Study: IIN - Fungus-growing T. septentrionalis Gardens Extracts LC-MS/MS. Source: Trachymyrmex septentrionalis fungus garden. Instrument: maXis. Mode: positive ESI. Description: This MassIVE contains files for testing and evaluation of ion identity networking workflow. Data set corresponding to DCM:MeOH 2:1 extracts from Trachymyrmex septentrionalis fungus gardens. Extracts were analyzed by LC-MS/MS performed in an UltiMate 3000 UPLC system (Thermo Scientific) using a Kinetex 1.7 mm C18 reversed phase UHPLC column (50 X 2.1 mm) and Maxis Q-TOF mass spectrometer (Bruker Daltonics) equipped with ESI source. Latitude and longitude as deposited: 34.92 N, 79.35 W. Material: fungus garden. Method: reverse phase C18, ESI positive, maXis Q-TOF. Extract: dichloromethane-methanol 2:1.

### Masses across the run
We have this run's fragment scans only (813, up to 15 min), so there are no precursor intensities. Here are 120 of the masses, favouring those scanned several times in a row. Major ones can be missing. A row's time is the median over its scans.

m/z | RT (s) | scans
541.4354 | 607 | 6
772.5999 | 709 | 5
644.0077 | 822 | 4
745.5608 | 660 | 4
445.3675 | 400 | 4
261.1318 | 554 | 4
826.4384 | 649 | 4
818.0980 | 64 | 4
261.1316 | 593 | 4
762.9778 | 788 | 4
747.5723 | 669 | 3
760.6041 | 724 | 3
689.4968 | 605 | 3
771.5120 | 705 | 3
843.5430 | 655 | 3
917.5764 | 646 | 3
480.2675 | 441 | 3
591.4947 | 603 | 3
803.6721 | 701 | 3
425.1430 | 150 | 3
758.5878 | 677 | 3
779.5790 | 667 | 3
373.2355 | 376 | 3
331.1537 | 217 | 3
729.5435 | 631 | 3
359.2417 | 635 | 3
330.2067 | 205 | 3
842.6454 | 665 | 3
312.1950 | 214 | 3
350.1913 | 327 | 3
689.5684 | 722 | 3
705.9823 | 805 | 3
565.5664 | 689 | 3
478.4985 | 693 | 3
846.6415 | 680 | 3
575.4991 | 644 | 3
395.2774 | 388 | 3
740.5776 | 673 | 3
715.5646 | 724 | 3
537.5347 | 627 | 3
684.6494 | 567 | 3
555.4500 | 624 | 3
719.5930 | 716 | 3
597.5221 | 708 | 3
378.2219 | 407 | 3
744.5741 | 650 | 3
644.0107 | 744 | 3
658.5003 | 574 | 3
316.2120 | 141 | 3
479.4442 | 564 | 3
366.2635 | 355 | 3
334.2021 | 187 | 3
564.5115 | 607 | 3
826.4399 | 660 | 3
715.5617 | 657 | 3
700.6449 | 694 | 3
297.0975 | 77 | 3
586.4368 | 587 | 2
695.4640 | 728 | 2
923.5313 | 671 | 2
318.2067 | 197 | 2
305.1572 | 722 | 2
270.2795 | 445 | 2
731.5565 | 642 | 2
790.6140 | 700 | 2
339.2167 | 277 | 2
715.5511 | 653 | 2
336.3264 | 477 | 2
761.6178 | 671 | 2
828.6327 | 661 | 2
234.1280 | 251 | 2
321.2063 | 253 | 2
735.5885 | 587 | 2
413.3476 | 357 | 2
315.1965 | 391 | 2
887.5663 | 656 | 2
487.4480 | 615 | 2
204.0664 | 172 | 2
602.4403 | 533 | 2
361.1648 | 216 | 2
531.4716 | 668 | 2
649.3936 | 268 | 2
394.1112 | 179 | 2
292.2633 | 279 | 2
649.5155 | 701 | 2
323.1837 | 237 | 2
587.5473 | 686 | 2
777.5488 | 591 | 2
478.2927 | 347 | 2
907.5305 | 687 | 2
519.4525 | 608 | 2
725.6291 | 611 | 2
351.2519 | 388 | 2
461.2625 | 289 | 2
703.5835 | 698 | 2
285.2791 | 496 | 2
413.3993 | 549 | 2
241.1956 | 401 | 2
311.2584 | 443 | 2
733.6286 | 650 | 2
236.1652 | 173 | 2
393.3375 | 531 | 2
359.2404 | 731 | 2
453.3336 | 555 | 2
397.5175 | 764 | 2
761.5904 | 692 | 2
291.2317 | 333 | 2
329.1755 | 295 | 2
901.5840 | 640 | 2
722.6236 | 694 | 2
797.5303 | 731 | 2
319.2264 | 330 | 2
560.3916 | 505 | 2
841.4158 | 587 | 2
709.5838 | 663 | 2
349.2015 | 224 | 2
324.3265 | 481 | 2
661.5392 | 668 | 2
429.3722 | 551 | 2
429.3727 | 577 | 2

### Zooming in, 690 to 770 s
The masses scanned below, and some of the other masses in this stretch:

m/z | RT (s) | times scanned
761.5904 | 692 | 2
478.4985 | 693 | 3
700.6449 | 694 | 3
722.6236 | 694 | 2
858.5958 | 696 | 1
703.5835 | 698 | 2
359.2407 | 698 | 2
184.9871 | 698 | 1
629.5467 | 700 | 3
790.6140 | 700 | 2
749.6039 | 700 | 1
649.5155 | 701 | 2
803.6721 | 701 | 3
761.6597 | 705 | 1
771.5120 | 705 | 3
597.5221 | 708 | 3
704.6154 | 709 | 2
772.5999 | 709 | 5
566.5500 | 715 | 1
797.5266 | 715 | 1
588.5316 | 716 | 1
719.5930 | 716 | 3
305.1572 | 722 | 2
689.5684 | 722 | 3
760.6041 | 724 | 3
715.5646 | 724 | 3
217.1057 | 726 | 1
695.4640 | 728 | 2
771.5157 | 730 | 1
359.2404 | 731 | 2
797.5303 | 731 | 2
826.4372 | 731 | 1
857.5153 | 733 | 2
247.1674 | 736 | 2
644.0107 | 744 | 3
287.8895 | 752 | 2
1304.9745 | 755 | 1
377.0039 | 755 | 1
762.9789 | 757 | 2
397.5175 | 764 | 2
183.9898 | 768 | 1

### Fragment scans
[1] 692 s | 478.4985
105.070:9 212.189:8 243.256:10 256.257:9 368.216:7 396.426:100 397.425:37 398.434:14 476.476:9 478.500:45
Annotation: Best ion formula, uncertain: C32H64NO+.

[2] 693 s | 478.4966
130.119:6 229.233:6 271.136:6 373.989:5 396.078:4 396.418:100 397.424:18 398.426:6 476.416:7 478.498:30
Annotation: Best ion formula, uncertain: C32H64NO+. This scan alone may not settle the call.
Fragment ions:
  396.418 C26H54NO+ loss of C6H10
  478.498 C32H64NO+ (precursor)

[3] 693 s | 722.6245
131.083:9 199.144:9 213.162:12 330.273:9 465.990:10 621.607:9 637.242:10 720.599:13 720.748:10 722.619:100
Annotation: The ion is C42H85NNaO6+. Another ion of the same compound would help confirm this.

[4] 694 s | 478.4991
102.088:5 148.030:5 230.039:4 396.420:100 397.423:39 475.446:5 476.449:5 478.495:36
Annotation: Best ion formula, uncertain: C32H64NO+. This scan alone may not settle the call.
Fragment ions:
  396.420 C26H54NO+ loss of C6H10
  478.495 C32H64NO+ (precursor)

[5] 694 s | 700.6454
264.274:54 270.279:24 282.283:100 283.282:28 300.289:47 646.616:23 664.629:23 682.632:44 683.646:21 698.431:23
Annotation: The ion is C42H86NO6+.

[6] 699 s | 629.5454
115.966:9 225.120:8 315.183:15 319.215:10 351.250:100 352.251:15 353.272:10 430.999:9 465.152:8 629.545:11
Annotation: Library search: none. Candidate ion formulas, none certain: C36H73N2O6+, score 0.12.

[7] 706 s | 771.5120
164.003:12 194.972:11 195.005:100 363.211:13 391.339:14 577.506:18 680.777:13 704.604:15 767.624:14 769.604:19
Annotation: Best ion formula, uncertain: C40H77NaO10P+.
Fragment ions:
  391.339 C22H47O5+

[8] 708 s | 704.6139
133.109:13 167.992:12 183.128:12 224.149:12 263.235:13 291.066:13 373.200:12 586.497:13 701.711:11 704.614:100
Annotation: The ion is C42H83NNaO5+. Another ion of the same compound would help confirm this.

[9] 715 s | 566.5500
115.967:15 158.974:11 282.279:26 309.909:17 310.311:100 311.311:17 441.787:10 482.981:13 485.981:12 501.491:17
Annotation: The ion is C36H72NO3+.
Fragment ions:
  282.279 C18H36NO+
  310.311 C20H40NO+

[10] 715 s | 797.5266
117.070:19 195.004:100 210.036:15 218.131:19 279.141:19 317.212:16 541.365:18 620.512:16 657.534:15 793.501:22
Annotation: Best ion formula, uncertain: C42H79NaO10P+.
Fragment ions:
  117.070 C9H9+
  279.141 C12H23O7+
  317.212 C20H29O3+

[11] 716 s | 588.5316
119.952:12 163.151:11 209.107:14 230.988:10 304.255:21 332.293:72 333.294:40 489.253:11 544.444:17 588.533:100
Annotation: The ion is C36H71NNaO3+. Another ion of the same compound would help confirm this.

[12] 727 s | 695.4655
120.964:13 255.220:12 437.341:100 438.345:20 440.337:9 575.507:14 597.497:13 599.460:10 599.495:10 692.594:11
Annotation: A weak lead: PA 34:2, C37H69O8P, [M+Na]+. This scan alone may not settle the call.

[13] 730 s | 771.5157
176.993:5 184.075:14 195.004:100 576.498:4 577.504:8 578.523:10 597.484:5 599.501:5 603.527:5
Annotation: Best ion formula, uncertain: C40H77NaO10P+.
Fragment ions:
  176.993 C3H7NaO5P+

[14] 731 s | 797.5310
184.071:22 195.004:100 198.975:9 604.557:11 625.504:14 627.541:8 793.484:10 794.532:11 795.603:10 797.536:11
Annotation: Ion C42H79NaO10P+, likely [M+Na]+ of C42H79O10P; structure open. Class: Glycerophospholipids.

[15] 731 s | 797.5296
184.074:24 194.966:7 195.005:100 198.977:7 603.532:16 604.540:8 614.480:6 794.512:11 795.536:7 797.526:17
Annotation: Ion C42H79NaO10P+, likely [M+Na]+ of C42H79O10P; structure open. Class: Glycerophospholipids.
Fragment ions:
  194.966 C2H5NaO7P+
  797.526 C42H79NaO10P+ (precursor)

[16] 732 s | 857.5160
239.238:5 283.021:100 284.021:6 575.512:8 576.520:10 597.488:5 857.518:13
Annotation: Likely the lipid PI 34:2 (C43H79O13P, [M+Na]+).
Fragment ions:
  239.238 C16H31O+
  857.518 C43H79NaO13P+ (precursor)

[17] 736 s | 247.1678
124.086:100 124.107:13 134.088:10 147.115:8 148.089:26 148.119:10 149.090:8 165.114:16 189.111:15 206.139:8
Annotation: The ion is C12H19N6+. This scan alone may not settle the call.
Fragment ions:
  124.086 C6H10N3+
  165.114 C8H13N4+ loss of C4H6N2
  206.139 C10H16N5+ loss of C2H3N

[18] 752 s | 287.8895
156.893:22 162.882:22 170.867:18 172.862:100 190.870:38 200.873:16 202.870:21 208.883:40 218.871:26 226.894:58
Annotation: Best ion formula, uncertain: C4H5Cl2KNO5S+. This scan alone may not settle the call. Some main peaks are unassigned, so the spectrum may be mixed.

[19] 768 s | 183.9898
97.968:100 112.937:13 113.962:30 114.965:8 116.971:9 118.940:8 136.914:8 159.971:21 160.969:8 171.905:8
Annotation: Reads as inorganic or metal-containing ion. This scan alone may not settle the call.

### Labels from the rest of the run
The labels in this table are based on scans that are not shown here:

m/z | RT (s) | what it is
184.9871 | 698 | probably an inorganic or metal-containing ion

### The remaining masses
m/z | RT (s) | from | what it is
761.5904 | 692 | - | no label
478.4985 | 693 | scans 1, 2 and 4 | tentatively C32H64NO+
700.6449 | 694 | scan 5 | probably C42H86NO6+
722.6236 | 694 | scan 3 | probably C42H85NNaO6+
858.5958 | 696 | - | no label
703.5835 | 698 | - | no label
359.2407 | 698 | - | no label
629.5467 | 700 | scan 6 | no label
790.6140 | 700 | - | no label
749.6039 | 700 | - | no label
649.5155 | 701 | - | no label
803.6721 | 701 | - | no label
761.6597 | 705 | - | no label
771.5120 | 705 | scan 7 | tentatively C40H77NaO10P+
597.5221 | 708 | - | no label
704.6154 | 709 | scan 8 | probably C42H83NNaO5+
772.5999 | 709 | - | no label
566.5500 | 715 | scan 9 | C36H72NO3+
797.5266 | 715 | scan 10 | tentatively C42H79NaO10P+
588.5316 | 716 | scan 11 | probably C36H71NNaO3+
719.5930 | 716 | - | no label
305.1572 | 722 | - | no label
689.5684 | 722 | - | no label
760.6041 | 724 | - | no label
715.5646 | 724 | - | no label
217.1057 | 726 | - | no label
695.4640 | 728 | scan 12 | tentatively PA 34:2, C37H69O8P [M+Na]+
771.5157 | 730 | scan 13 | tentatively C40H77NaO10P+
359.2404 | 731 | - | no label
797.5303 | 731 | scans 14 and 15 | probably C42H79O10P [M+Na]+
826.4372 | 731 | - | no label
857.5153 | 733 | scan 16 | likely PI 34:2, C43H79O13P [M+Na]+
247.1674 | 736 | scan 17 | probably C12H19N6+
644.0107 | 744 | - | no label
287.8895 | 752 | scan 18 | tentatively C4H5Cl2KNO5S+ (the spectrum may be mixed)
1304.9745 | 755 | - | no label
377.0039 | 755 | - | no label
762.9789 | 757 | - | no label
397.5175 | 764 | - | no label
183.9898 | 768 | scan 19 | probably an inorganic or metal-containing ion